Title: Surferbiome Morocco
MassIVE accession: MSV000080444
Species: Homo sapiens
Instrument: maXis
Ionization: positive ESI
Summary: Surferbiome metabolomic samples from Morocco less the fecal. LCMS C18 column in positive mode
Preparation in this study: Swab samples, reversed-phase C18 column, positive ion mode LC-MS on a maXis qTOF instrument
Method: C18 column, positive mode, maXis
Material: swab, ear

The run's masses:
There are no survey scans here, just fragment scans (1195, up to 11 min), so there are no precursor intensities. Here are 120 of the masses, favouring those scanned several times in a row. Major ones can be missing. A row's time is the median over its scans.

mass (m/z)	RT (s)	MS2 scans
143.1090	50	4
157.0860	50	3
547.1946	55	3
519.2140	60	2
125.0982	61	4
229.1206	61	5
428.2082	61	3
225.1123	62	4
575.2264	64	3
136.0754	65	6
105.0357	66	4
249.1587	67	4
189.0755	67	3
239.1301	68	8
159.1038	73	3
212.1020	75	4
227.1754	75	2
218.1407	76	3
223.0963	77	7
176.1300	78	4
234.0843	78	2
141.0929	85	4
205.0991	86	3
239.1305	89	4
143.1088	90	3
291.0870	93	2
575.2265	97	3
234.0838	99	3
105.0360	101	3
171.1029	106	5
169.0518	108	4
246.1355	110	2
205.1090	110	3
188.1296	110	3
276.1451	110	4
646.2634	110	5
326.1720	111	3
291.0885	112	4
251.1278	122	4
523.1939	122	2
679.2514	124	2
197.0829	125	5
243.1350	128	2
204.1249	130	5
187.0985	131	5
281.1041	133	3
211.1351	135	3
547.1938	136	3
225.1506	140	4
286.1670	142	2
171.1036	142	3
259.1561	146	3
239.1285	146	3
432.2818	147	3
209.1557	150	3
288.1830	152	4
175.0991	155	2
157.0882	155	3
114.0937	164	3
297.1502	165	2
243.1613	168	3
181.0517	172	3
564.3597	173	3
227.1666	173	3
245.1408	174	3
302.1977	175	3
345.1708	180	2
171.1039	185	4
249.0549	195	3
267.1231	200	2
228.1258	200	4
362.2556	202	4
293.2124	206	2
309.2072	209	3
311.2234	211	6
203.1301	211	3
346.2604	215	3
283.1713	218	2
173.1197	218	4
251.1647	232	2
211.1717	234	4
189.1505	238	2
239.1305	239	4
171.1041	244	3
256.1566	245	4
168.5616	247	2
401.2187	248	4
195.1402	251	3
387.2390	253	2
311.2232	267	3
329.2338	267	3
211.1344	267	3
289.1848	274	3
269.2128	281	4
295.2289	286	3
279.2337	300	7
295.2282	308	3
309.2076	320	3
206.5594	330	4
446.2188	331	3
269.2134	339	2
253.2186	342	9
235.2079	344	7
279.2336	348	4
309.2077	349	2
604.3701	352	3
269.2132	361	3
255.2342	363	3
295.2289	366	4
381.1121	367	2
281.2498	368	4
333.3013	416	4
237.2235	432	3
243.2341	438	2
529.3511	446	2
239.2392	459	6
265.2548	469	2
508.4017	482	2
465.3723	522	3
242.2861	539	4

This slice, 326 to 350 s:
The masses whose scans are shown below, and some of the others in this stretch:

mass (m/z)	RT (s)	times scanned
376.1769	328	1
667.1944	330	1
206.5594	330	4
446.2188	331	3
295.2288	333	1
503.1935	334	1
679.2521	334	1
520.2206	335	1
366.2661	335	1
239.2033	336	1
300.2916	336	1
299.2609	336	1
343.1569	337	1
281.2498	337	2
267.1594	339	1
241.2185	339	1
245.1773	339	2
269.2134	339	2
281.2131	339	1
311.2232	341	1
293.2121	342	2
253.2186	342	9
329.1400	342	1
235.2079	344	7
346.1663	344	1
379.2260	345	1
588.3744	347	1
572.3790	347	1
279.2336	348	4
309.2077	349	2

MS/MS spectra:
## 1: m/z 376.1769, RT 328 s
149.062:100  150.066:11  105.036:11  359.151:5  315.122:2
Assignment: Best structure, with high confidence: Triethylene glycol dibenzoate, O=C(OCCOCCOCCOC(=O)c1ccccc1)c1ccccc1 (C20H22O6, [M+NH4]+). Likely class: Benzene and substituted derivatives.
Peak formulas, by exact mass:
- 359.151 C20H23O6+
- 149.062 C9H9O2+ (*CCOC(=O)c1ccccc1)
- 105.036 C7H5O+ benzoyl
Ranked candidates for C20H22O6 [M+NH4]+:
- 0.97 Triethylene glycol dibenzoate, O=C(OCCOCCOCCOC(=O)c1ccccc1)c1ccccc1
- 0.03 not listed

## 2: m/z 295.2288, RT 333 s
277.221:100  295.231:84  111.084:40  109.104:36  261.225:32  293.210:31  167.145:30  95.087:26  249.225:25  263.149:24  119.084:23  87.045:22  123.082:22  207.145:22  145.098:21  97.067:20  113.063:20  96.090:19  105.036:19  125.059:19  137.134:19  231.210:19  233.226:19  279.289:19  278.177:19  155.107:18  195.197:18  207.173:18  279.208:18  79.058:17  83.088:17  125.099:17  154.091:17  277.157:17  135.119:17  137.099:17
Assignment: Composition C18H31O3+; not identified further.

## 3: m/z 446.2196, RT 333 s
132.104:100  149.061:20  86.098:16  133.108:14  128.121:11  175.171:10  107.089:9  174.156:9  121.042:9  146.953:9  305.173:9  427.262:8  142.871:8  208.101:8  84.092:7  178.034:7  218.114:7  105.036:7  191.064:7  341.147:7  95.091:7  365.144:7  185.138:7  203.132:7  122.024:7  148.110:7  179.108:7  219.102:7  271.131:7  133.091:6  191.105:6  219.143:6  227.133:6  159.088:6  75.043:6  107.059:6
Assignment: By mass alone: 86.098 C5H12N+, 75.043 C3H7O2+. Possible markers: 86.098 (leucine or isoleucine immonium).

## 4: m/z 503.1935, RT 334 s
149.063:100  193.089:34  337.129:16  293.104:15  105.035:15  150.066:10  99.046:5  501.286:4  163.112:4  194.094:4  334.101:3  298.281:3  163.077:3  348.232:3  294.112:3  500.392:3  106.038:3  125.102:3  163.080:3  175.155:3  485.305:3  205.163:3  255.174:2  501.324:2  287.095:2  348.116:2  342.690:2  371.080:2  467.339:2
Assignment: Ion C26H31O10+, likely [M+H]+ of C26H30O10; structure open.
Peak formulas, by exact mass:
- 337.129 C17H21O7+
- 293.104 C15H17O6+
- 193.089 C11H13O3+
- 163.112 C11H15O+
- 149.063 C9H9O2+
- 105.035 C7H5O+
- 99.046 C5H7O2+
Ranked candidates for C26H30O10 [M+H]+:
- 0.22 O=C(CCC(=O)OCCOCCOC(=O)c1ccccc1)OCCOCCOC(=O)c1ccccc1 (in silico)
- 0.78 not listed

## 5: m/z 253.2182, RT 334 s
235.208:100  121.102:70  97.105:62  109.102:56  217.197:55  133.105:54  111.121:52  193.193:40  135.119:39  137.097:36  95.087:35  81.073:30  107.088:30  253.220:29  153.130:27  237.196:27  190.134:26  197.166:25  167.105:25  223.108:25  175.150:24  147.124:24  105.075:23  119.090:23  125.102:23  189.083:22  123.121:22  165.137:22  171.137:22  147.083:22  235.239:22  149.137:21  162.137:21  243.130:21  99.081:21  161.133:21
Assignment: Composition C16H29O2+; not identified further.

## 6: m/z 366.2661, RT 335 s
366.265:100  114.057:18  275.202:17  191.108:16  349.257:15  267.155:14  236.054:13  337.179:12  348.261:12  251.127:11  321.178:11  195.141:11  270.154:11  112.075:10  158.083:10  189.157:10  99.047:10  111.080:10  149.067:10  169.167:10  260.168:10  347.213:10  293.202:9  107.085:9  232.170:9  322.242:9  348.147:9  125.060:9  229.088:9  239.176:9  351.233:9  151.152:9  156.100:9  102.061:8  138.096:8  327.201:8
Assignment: Tentative composition C21H36NO4+.

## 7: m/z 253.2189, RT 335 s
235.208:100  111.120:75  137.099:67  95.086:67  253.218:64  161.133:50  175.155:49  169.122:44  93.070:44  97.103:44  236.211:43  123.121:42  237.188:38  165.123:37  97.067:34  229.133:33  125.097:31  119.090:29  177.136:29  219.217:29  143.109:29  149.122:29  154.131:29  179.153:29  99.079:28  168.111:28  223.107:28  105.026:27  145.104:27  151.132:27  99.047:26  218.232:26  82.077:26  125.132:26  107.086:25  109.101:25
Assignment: Tentative composition C16H29O2+. Much of the strong signal is not assigned to this ion.

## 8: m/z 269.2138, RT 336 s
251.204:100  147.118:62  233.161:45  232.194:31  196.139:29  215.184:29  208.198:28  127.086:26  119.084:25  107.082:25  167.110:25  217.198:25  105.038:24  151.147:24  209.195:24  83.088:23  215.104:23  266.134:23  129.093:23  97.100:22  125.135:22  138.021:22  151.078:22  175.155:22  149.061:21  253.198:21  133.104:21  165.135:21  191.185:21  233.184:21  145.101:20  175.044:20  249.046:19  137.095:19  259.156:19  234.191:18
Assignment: Tentative composition C16H29O3+. Much of the strong signal is not assigned to this ion.

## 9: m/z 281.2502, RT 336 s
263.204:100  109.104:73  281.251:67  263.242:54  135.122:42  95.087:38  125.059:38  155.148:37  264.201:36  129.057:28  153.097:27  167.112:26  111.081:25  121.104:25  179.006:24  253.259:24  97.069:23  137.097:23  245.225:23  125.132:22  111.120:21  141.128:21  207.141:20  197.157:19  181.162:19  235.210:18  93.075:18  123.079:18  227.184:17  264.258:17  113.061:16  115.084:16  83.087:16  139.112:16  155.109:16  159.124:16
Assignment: Tentative composition C18H33O2+.

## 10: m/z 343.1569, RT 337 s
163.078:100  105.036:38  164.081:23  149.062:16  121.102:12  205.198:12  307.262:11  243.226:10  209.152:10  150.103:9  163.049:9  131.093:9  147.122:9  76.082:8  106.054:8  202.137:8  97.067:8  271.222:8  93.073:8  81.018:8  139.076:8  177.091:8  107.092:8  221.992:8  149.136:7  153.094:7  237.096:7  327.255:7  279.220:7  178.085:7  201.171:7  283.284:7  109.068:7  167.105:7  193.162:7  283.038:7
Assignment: [M+H]+ of C20H22O5; probably Di(propylene glycol) dibenzoate, CC(COCC(C)OC(=O)c1ccccc1)OC(=O)c1ccccc1 or a near isomer.
Peak formulas, by exact mass:
- 177.091 C11H13O2+
- 163.078 C10H11O2+
- 153.094 C9H13O2+
- 149.062 C9H9O2+
- 139.076 C8H11O2+
- 121.102 C9H13+
- 105.036 C7H5O+
- 97.067 C6H9O+
Ranked candidates for C20H22O5 [M+H]+:
- 0.43 Di(propylene glycol) dibenzoate, CC(COCC(C)OC(=O)c1ccccc1)OC(=O)c1ccccc1
- 0.06 2-(2-benzoyloxypropoxy)propyl benzoate, CC(COC(=O)c1ccccc1)OCC(C)OC(=O)c1ccccc1
- 0.06 3-(3-benzoyloxypropoxy)propyl benzoate, O=C(OCCCOCCCOC(=O)c1ccccc1)c1ccccc1
- 0.45 not listed

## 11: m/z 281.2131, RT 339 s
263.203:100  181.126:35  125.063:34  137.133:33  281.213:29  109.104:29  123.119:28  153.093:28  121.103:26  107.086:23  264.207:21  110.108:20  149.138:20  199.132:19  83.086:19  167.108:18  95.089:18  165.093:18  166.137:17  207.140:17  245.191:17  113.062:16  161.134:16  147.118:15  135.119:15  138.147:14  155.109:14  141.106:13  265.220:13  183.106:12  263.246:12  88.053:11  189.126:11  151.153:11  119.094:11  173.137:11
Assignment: Composition C17H29O3+; not identified further.
Peak formulas, by exact mass:
- 281.213 precursor
- 263.203 C17H27O2+
- 245.191 C17H25O+
- 207.140 C13H19O2+
- 167.108 C10H15O2+
- 165.093 C10H13O2+
- 161.134 C12H17+
- 155.109 C9H15O2+
- 153.093 C9H13O2+
- 147.118 C11H15+
- 137.133 C10H17+
- 135.119 C10H15+
- 123.119 C9H15+
- 121.103 C9H13+
- 113.062 C6H9O2+
- 107.086 C8H11+
- 83.086 C6H11+

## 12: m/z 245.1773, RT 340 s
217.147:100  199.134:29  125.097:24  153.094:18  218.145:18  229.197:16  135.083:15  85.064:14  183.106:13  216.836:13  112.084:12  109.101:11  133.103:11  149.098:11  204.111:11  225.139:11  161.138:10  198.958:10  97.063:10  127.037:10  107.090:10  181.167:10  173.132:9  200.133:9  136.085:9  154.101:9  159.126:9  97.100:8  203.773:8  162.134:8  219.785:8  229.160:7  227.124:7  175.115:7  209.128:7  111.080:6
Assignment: [M+H]+ of C13H24O4; probably Diethyl azelate, CCOC(=O)CCCCCCCC(=O)OCC or a near isomer.
Peak formulas, by exact mass:
- 217.147 C11H21O4+
- 199.134 C11H19O3+
- 173.132 C13H17+
- 149.098 C10H13O+
- 133.103 C10H13+
- 125.097 C8H13O+
- 111.080 C7H11O+
- 109.101 C8H13+
- 97.100 C7H13+
- 85.064 C5H9O+
Ranked candidates for C13H24O4 [M+H]+:
- 0.43 Diethyl azelate, CCOC(=O)CCCCCCCC(=O)OCC
- 0.04 diethyl 2-hexylpropanedioate, CCCCCCC(C(=O)OCC)C(=O)OCC
- 0.53 not listed

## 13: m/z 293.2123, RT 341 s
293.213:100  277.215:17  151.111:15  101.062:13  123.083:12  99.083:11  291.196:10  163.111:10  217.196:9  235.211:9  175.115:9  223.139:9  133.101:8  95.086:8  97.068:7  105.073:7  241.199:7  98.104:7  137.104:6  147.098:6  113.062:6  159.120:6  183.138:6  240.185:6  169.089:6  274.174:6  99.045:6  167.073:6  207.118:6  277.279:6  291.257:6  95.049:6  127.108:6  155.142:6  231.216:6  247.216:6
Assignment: Composition C18H29O3+; not identified further. This scan alone may not settle the call.

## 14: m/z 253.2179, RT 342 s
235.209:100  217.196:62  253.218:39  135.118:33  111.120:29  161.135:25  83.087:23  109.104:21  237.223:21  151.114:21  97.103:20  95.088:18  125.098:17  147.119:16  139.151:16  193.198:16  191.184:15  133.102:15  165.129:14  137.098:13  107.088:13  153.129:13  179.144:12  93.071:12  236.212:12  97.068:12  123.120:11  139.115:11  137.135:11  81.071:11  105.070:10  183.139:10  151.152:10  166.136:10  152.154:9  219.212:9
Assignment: Composition C16H29O2+; not identified further.
Peak formulas, by exact mass:
- 253.218 precursor
- 235.209 C16H27O+
- 217.196 C16H25+
- 193.198 C14H25+
- 183.139 C11H19O2+
- 179.144 C12H19O+
- 165.129 C11H17O+
- 153.129 C10H17O+
- 151.114 C10H15O+
- 139.151 C10H19+
- 139.115 C9H15O+
- 137.098 C9H13O+
- 135.118 C10H15+
- 133.102 C10H13+
- 125.098 C8H13O+
- 109.104 C8H13+
- 105.070 C8H9+
- 97.103 C7H13+
- 93.071 C7H9+
- 83.087 C6H11+
- 81.071 C6H9+

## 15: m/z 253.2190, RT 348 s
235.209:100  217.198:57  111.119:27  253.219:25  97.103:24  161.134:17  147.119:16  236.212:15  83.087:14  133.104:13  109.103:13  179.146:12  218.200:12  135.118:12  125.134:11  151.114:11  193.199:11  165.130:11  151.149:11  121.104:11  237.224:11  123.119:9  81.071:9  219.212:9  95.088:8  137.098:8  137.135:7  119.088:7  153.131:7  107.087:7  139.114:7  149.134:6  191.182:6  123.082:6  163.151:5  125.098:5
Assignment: Composition C16H29O2+; not identified further.
Peak formulas, by exact mass:
- 253.219 precursor
- 235.209 C16H27O+
- 217.198 C16H25+
- 191.182 C14H23+
- 179.146 C12H19O+
- 165.130 C11H17O+
- 163.151 C12H19+
- 151.149 C11H19+
- 151.114 C10H15O+
- 149.134 C11H17+
- 139.114 C9H15O+
- 137.135 C10H17+
- 137.098 C9H13O+
- 135.118 C10H15+
- 133.104 C10H13+
- 125.134 C9H17+
- 125.098 C8H13O+
- 123.119 C9H15+
- 123.082 C8H11O+
- 119.088 C9H11+
- 111.119 C8H15+
- 109.103 C8H13+
- 107.087 C8H11+
- 97.103 C7H13+
- 95.088 C7H11+
- 83.087 C6H11+
- 81.071 C6H9+

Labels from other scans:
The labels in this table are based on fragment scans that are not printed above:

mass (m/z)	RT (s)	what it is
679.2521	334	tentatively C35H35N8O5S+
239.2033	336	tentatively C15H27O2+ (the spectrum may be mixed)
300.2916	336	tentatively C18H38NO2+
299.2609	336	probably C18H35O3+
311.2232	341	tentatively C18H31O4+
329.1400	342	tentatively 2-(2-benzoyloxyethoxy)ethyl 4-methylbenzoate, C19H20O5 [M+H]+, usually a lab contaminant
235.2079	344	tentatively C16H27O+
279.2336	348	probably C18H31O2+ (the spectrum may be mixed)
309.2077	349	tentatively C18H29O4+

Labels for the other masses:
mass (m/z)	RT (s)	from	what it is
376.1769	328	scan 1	Triethylene glycol dibenzoate, C20H22O6 [M+NH4]+, usually a lab contaminant
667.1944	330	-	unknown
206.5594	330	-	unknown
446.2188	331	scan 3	unknown
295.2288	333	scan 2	probably C18H31O3+
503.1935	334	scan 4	probably C26H30O10 [M+H]+
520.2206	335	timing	probably [M+NH4]+ of the molecule that gives 503.1935 (C26H30O10)
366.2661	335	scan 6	tentatively C21H36NO4+
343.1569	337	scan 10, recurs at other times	likely Di(propylene glycol) dibenzoate or an isomer, C20H22O5 [M+H]+, usually a lab contaminant (perhaps background, or a peak's tail)
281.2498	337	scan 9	tentatively C18H33O2+
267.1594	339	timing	probably [M+Na]+ of the molecule that gives 245.1773 (likely Diethyl azelate or an isomer), usually a lab contaminant
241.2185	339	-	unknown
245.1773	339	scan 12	likely Diethyl azelate or an isomer, C13H24O4 [M+H]+, usually a lab contaminant
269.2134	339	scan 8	tentatively C16H29O3+ (the spectrum may be mixed)
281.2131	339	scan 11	C17H29O3+
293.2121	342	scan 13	probably C18H29O3+
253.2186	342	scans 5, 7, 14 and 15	probably C16H29O2+
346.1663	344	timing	probably [M+NH4]+ of the molecule that gives 329.1400 (tentatively 2-(2-benzoyloxyethoxy)ethyl 4-methylbenzoate), usually a lab contaminant
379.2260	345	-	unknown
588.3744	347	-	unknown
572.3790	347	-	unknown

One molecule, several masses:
- At 334 s, 2 masses probably come from one molecule, C26H30O10: 503.1935 [M+H]+ and 520.2206 [M+NH4]+.
- At 339 s, 2 masses probably come from one molecule, likely Diethyl azelate or an isomer (C13H24O4), usually a lab contaminant: 245.1773 [M+H]+ and 267.1594 [M+Na]+.
- At 342 s, 2 masses probably come from one molecule, tentatively 2-(2-benzoyloxyethoxy)ethyl 4-methylbenzoate (C19H20O5), usually a lab contaminant: 329.1400 [M+H]+ and 346.1663 [M+NH4]+.